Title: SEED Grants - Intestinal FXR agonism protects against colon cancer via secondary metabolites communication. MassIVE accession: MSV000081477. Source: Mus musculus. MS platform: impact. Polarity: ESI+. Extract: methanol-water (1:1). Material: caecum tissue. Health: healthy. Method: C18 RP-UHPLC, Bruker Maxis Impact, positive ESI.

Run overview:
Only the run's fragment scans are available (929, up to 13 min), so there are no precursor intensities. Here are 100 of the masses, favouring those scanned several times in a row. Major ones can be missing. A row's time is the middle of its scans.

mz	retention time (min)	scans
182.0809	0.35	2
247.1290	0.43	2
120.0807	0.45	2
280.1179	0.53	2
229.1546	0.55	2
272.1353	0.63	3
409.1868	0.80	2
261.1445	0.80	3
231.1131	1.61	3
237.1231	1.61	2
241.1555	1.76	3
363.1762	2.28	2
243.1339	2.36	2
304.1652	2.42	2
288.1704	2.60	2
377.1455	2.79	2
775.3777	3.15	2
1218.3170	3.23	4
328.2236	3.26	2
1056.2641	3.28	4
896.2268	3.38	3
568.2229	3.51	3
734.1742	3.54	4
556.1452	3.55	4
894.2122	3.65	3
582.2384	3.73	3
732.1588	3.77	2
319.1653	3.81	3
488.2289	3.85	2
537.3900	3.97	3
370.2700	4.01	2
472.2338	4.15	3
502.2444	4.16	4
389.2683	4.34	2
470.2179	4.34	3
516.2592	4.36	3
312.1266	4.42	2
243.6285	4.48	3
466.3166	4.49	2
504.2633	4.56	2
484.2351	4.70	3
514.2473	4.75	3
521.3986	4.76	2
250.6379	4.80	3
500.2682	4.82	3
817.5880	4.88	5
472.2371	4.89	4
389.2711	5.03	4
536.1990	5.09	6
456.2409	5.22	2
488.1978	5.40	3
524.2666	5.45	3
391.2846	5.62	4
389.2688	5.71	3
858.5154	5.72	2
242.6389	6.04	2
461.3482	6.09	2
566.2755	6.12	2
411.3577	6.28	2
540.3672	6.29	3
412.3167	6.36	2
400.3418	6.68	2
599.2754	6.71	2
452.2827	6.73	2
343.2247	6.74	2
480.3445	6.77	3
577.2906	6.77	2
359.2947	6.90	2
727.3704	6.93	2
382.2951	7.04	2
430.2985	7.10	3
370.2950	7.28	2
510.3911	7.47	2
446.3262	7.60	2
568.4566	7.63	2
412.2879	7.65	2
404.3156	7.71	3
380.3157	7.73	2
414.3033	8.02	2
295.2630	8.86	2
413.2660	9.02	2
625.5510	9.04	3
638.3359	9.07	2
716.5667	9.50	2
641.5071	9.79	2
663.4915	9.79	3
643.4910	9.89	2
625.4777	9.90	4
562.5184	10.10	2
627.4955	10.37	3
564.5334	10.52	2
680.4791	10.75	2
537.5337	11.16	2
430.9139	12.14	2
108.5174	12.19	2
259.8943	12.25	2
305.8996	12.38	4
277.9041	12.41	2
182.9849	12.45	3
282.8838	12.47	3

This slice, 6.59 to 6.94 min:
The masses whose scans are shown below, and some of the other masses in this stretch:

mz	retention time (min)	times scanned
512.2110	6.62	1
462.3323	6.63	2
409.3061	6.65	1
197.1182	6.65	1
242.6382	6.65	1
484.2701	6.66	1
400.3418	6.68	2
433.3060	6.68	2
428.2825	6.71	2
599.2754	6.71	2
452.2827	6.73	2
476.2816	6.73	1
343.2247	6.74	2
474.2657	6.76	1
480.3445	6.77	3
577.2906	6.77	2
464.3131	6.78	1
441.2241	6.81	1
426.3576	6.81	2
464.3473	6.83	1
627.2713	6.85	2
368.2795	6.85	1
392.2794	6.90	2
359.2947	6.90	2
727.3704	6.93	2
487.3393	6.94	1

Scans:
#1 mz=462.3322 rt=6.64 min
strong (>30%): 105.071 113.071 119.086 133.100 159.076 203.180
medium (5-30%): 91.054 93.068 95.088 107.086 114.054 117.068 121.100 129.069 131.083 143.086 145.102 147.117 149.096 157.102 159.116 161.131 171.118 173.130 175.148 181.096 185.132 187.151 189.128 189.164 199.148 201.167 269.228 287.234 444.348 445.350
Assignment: C26H44N3O4+; most likely C26H43N3O4 as [M+H]+. No structure assigned. Estimated probability 0.93. Likely class: Carboxylic acids and derivatives.
Peaks: m/z 91.054 C7H7+ | m/z 105.071 C8H9+ | m/z 107.086 C8H11+ | m/z 113.071 C5H9N2O+ | m/z 114.054 C5H8NO2+ | m/z 119.086 C9H11+ | m/z 121.100 C9H13+ | m/z 133.100 C10H13+ | m/z 143.086 C11H11+ | m/z 145.102 C11H13+ | m/z 147.117 C11H15+ | m/z 149.096 C10H13O+ | m/z 157.102 C12H13+ | m/z 159.076 C6H11N2O3+ | m/z 159.116 C12H15+ | m/z 161.131 C12H17+ | m/z 175.148 C13H19+ | m/z 185.132 C14H17+ | m/z 189.164 C14H21+ | m/z 199.148 C15H19+ | m/z 203.180 C15H23+ | m/z 287.234 C18H29N3+•

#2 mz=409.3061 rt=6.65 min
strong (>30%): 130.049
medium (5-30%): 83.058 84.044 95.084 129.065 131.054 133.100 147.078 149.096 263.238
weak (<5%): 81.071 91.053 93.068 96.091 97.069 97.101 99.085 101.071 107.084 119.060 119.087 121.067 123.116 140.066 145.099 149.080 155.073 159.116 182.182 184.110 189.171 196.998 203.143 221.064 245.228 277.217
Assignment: C23H41N2O4+; most likely C23H40N2O4 as [M+H]+. No structure assigned. Estimated probability 0.89. Likely class: Carboxylic acids and derivatives.
Peaks: m/z 84.044 C4H6NO+ | m/z 97.101 C7H13+ | m/z 129.065 C5H9N2O2+ | m/z 130.049 C5H8NO3+ | m/z 133.100 C10H13+ | m/z 149.096 C10H13O+

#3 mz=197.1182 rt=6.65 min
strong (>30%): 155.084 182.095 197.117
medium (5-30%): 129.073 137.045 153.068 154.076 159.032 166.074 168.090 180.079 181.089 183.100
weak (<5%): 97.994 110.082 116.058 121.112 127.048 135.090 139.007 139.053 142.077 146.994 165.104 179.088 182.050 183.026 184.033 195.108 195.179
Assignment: Best ion formula, uncertain: C11H17O3+. Possibly formed in the source.

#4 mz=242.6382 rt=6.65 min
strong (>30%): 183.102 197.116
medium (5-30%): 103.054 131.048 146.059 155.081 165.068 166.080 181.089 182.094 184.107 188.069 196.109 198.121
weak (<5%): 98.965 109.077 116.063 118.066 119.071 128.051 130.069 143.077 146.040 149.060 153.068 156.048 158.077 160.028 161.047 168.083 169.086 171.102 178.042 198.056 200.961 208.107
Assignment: No confident match or formula.

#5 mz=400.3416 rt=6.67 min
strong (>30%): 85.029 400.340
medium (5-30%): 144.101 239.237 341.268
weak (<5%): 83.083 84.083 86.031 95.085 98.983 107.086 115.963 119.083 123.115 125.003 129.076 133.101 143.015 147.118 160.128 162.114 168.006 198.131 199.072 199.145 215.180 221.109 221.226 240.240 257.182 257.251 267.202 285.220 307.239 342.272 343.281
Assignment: acylcarnitine; CAR 16:0; C23H45NO4; [M+H]+.
Peaks: m/z 85.029 C4H5O2+ | m/z 95.085 C7H11+ | m/z 107.086 C8H11+ | m/z 144.101 C7H14NO2+ | m/z 221.226 C16H29+ | m/z 239.237 C16H31O+ | m/z 341.268 C20H37O4+ loss of C3H9N | m/z 400.340 C23H46NO4+ precursor

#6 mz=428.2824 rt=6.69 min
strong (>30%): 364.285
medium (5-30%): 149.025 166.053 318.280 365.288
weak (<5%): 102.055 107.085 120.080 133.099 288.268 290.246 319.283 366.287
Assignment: C23H42NO4S+; most likely C23H41NO4S as [M+H]+. No structure assigned. Estimated probability 0.99. Likely class: Carboxylic acids and derivatives.
Peaks: m/z 120.080 C8H10N+ | m/z 166.053 C5H12NO3S+ | m/z 318.280 C21H36NO+ | m/z 364.285 C22H38NO3+ loss of CH4OS

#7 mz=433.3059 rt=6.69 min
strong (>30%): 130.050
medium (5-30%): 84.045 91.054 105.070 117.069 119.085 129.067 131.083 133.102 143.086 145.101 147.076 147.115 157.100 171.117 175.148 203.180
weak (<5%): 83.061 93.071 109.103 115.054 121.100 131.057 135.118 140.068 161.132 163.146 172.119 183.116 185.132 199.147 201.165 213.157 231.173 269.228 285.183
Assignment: [M+H]+ of FA 20:4 amide of glutamine, C25H40N2O4; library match, given at the level the spectrum supports. Class: N-acyl amide.
Peaks: m/z 83.061 C4H7N2+ | m/z 91.054 C7H7+ | m/z 105.070 C8H9+ | m/z 117.069 C9H9+ | m/z 119.085 C9H11+ | m/z 129.067 C5H9N2O2+ | m/z 130.050 C5H8NO3+ | m/z 143.086 C11H11+ | m/z 145.101 C11H13+ | m/z 147.076 C5H11N2O3+ | m/z 157.100 C12H13+ | m/z 161.132 C12H17+ | m/z 171.117 C13H15+ | m/z 175.148 C13H19+ | m/z 185.132 C14H17+

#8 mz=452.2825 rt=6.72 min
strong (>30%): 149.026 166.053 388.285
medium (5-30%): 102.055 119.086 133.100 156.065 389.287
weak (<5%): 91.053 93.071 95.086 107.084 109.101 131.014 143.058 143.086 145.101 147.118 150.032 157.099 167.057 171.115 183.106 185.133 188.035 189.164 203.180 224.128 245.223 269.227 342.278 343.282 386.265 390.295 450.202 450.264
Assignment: C25H42NO4S+; most likely C25H41NO4S as [M+H]+. No structure assigned. Estimated probability 0.97. Likely class: Carboxylic acids and derivatives.
Peaks: m/z 102.055 C4H8NO2+ | m/z 119.086 C9H11+ | m/z 149.026 C5H9O3S+ | m/z 156.065 C7H10NO3+ | m/z 166.053 C5H12NO3S+ | m/z 342.278 C23H36NO+ | m/z 388.285 C24H38NO3+ loss of CH4OS

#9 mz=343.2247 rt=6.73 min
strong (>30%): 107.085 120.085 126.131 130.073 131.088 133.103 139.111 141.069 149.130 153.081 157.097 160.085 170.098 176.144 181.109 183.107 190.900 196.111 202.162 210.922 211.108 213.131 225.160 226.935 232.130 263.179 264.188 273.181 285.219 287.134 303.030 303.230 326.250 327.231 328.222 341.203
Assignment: Best ion formula, uncertain: C20H32NaO3+. Some main peaks are unassigned, so the spectrum may be mixed.

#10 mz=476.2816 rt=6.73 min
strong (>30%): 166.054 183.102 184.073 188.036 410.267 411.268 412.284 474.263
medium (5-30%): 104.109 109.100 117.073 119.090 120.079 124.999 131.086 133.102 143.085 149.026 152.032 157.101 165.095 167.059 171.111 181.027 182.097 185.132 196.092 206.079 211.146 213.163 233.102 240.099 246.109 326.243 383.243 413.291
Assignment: Small ions: 157.101 C12H13+, 143.085 C11H11+, 131.086 C10H11+.

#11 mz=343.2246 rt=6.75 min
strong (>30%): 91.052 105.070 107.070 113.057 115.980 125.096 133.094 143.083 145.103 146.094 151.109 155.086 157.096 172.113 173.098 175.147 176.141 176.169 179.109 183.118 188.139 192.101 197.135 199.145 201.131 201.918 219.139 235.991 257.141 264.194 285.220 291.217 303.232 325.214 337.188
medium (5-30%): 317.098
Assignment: Best ion formula, uncertain: C20H32NaO3+. This scan alone may not settle the call.

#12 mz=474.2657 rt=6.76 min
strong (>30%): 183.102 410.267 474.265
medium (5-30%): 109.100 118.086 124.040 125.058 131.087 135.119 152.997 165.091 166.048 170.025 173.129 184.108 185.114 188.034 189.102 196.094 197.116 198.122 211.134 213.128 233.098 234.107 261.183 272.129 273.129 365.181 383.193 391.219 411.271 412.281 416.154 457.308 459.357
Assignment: Elutes with scan 8, and together they fit one molecule, C25H41NO4S, as [M+H]+ there and [M+Na]+ here. The ion is then C25H41NNaO4S+.
Peaks: m/z 109.100 C8H13+ | m/z 118.086 C5H12NO2+ | m/z 124.040 C6H6NO2+ | m/z 165.091 C10H13O2+ | m/z 170.025 C5H9NNaO2S+ | m/z 183.102 C10H15O3+ | m/z 188.034 C10H6NO3+ | m/z 196.094 C8H15NNaO3+ | m/z 197.116 C9H18NaO3+ | m/z 213.128 C10H22NaOS+ | m/z 233.098 C12H18NaOS+ | m/z 261.183 C15H26NaO2+ | m/z 272.129 C11H23NNaO3S+ | m/z 273.129 C15H22NaOS+ | m/z 410.267 C24H37NNaO3+ loss of CH4OS | m/z 412.281 C24H39NNaO3+ loss of CH2OS | m/z 474.265 C25H41NNaO4S+ precursor

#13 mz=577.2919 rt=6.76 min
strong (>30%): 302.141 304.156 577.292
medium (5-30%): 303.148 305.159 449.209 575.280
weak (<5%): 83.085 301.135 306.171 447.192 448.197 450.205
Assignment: Candidate ion formulas, none certain: C30H45N2O7S+ 0.13.

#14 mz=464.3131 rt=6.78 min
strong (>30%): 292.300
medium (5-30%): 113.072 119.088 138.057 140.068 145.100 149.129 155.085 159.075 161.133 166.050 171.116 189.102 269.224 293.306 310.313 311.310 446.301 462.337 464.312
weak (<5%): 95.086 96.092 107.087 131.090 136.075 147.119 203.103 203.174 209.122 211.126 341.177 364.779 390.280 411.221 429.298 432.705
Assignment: Probably LPE O-18:2, C23H46NO6P, as [M+H]+. Estimated probability 0.76.
Peaks: m/z 95.086 C7H11+ | m/z 136.075 C8H10NO+ | m/z 145.100 C11H13+ | m/z 155.085 C12H11+ | m/z 161.133 C12H17+ | m/z 166.050 C8H8NO3+ | m/z 171.116 C13H15+ | m/z 292.300 C20H38N+ | m/z 446.301 C23H45NO5P+ loss of H2O | m/z 464.312 C23H47NO6P+ precursor

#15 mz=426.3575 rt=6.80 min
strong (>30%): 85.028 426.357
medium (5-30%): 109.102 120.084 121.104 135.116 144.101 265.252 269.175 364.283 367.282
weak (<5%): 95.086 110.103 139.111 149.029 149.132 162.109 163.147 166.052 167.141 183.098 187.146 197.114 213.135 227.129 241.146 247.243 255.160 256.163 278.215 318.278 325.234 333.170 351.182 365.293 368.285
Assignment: Fragments are those of a acylcarnitine. Mass fits CAR 18:1, C25H47NO4, as [M+H]+. Double-bond position and branching are not determined.
Peaks: m/z 85.028 C4H5O2+ | m/z 95.086 C7H11+ | m/z 109.102 C8H13+ | m/z 135.116 C10H15+ | m/z 144.101 C7H14NO2+ | m/z 149.132 C11H17+ | m/z 163.147 C12H19+ | m/z 255.160 C14H23O4+ | m/z 265.252 C18H33O+ | m/z 269.175 C15H25O4+ | m/z 364.283 C22H38NO3+ | m/z 426.357 C25H48NO4+ precursor

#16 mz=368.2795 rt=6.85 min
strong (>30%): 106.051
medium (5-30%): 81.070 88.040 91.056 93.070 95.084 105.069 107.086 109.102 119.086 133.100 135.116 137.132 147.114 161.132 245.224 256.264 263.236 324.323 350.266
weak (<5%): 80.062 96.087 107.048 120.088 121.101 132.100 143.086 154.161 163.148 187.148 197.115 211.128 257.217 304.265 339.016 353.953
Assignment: Composition C21H38NO4+; not identified further. Estimated probability 1.00. Likely class: Carboxylic acids and derivatives.
Peaks: m/z 81.070 C6H9+ | m/z 88.040 C3H6NO2+ | m/z 93.070 C7H9+ | m/z 105.069 C8H9+ | m/z 106.051 C3H8NO3+ | m/z 107.086 C8H11+ | m/z 109.102 C8H13+ | m/z 119.086 C9H11+ | m/z 121.101 C9H13+ | m/z 133.100 C10H13+ | m/z 135.116 C10H15+ | m/z 137.132 C10H17+ | m/z 161.132 C12H17+ | m/z 163.148 C12H19+ | m/z 256.264 C16H34NO+ | m/z 263.236 C18H31O+

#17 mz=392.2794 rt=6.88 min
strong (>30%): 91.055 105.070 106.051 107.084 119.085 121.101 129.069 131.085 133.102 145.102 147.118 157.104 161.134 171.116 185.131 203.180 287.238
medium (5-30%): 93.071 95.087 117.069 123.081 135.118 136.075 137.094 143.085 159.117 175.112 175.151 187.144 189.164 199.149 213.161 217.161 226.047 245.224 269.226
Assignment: Best ion formula, uncertain: C23H38NO4+. This scan alone may not settle the call. Estimated probability 0.83.
Peaks: m/z 93.071 C7H9+ | m/z 105.070 C8H9+ | m/z 106.051 C3H8NO3+ | m/z 117.069 C9H9+ | m/z 119.085 C9H11+ | m/z 121.101 C9H13+ | m/z 123.081 C8H11O+ | m/z 131.085 C10H11+ | m/z 133.102 C10H13+ | m/z 136.075 C8H10NO+ | m/z 143.085 C11H11+ | m/z 145.102 C11H13+ | m/z 159.117 C12H15+ | m/z 171.116 C13H15+ | m/z 175.112 C12H15O+ | m/z 189.164 C14H21+ | m/z 203.180 C15H23+ | m/z 269.226 C20H29+
Structure candidates for C23H34O4 [M+NH4]+, most likely first: 0.08 21-acetoxypregnenolone, CC(=O)OCC(=O)C1CCC2C3CC=C4CC(O)CCC4(C)C3CCC12C | 0.03 CC(=O)OC1CCC2(C)C(=C(C)C3C2CCC2(C)C(OC(C)=O)CCC32)C1 | 0.89 not listed

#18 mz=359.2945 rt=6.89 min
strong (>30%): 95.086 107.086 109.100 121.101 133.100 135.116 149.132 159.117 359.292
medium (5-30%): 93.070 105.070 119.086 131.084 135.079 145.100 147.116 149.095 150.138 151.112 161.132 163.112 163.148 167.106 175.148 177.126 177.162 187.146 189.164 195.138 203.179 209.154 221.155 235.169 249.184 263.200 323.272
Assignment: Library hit: Lithocholic acid; C24H40O3; [M+H-H2O]+; CC(CCC(=O)O)C1CCC2C3CCC4CC(O)CCC4(C)C3CCC12C. Stereochemistry is not determined.
Peaks: m/z 95.086 C7H11+ | m/z 105.070 C8H9+ | m/z 107.086 C8H11+ | m/z 109.100 C8H13+ | m/z 119.086 C9H11+ | m/z 121.101 C9H13+ | m/z 135.116 C10H15+ | m/z 145.100 C11H13+ | m/z 147.116 C11H15+ | m/z 149.132 C11H17+ | m/z 151.112 C10H15O+ | m/z 159.117 C12H15+ | m/z 161.132 C12H17+ | m/z 163.112 C11H15O+ | m/z 163.148 C12H19+ | m/z 167.106 C10H15O2+ | m/z 175.148 C13H19+ | m/z 177.126 C12H17O+ | m/z 189.164 C14H21+ | m/z 195.138 C12H19O2+ | m/z 203.179 C15H23+ | m/z 209.154 C13H21O2+ | m/z 235.169 C15H23O2+ | m/z 249.184 C16H25O2+ | m/z 263.200 C17H27O2+ loss of C7H12 | m/z 323.272 C24H35+ loss of 2 H2O | m/z 359.292 C24H39O2+ precursor

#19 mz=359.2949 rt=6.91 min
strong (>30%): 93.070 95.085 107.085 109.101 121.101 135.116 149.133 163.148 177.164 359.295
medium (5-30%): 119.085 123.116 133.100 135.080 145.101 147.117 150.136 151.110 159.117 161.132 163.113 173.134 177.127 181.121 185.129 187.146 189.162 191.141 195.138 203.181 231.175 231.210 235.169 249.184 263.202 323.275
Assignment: [M+H-H2O]+ of C24H40O3; best candidate, uncertain: Lithocholic acid, CC(CCC(=O)O)C1CCC2C3CCC4CC(O)CCC4(C)C3CCC12C. Estimated probability 0.59. Likely class: Steroids and steroid derivatives.
Peaks: m/z 93.070 C7H9+ | m/z 95.085 C7H11+ | m/z 107.085 C8H11+ | m/z 109.101 C8H13+ | m/z 119.085 C9H11+ | m/z 121.101 C9H13+ | m/z 123.116 C9H15+ | m/z 133.100 C10H13+ | m/z 135.080 C9H11O+ | m/z 135.116 C10H15+ | m/z 145.101 C11H13+ | m/z 147.117 C11H15+ | m/z 149.133 C11H17+ | m/z 159.117 C12H15+ | m/z 161.132 C12H17+ | m/z 163.148 C12H19+ | m/z 177.127 C12H17O+ | m/z 177.164 C13H21+ | m/z 195.138 C12H19O2+ | m/z 231.210 C17H27+ | m/z 235.169 C15H23O2+ | m/z 249.184 C16H25O2+ | m/z 359.295 C24H39O2+ precursor
Structure candidates for C24H40O3 [M+H-H2O]+, most likely first: 0.59 Lithocholic acid, CC(CCC(=O)O)C1CCC2C3CCC4CC(O)CCC4(C)C3CCC12C | 0.04 CC(CCC(=O)O)C1CCC2C3CCC4CCCC(O)C4(C)C3CCC12C | 0.03 7alpha-Hydroxy-5beta-cholan-24-oic Acid, CC(CCC(=O)O)C1CCC2C3C(O)CC4CCCCC4(C)C3CCC12C | 0.34 not listed

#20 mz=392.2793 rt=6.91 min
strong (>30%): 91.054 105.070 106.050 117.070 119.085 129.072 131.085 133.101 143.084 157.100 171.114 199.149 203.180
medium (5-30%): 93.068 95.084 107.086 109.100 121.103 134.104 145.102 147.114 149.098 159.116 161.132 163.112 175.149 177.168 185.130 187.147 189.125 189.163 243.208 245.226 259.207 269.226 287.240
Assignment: C23H38NO4+; most likely C23H37NO4 as [M+H]+. No structure assigned. Estimated probability 0.96. Likely class: Carboxylic acids and derivatives.
Peaks: m/z 91.054 C7H7+ | m/z 105.070 C8H9+ | m/z 106.050 C3H8NO3+ | m/z 107.086 C8H11+ | m/z 109.100 C8H13+ | m/z 117.070 C9H9+ | m/z 119.085 C9H11+ | m/z 131.085 C10H11+ | m/z 133.101 C10H13+ | m/z 143.084 C11H11+ | m/z 145.102 C11H13+ | m/z 157.100 C12H13+ | m/z 159.116 C12H15+ | m/z 161.132 C12H17+ | m/z 163.112 C11H15O+ | m/z 187.147 C14H19+ | m/z 189.163 C14H21+ | m/z 245.226 C18H29+ | m/z 269.226 C20H29+

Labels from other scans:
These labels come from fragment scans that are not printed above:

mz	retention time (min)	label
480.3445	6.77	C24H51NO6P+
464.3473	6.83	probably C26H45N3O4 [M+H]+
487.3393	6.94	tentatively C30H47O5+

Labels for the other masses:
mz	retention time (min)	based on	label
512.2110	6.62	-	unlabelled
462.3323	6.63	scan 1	probably C26H43N3O4 [M+H]+
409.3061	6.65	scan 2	probably C23H40N2O4 [M+H]+
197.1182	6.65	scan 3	tentatively C11H17O3+
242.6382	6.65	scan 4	unlabelled
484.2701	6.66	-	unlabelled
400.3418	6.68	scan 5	CAR 16:0, C23H45NO4 [M+H]+
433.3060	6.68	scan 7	putatively FA 20:4 amide of glutamine, C25H40N2O4 [M+H]+
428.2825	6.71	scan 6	probably C23H41NO4S [M+H]+
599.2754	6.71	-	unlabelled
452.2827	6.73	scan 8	probably C25H41NO4S [M+H]+
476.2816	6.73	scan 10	unlabelled
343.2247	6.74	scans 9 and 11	tentatively C20H32NaO3+ (the spectrum may be mixed)
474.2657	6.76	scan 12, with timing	probably [M+Na]+ of the molecule that gives 452.2827 (C25H41NO4S)
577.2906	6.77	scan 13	unlabelled
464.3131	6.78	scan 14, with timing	likely LPE O-18:2, C23H46NO6P [M+H]+, though it may just be [M+K]+ of the molecule that gives 426.3576 (CAR 18:1)
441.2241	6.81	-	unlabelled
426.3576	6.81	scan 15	CAR 18:1, C25H47NO4 [M+H]+
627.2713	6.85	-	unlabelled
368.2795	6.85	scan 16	C21H38NO4+
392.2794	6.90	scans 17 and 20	probably C23H37NO4 [M+H]+
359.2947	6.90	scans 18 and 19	putatively Lithocholic acid, C24H40O3 [M+H-H2O]+
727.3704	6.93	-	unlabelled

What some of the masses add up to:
- At 6.73 min, 2 masses probably come from one molecule, C25H41NO4S: 452.2827 [M+H]+ and 474.2657 [M+Na]+.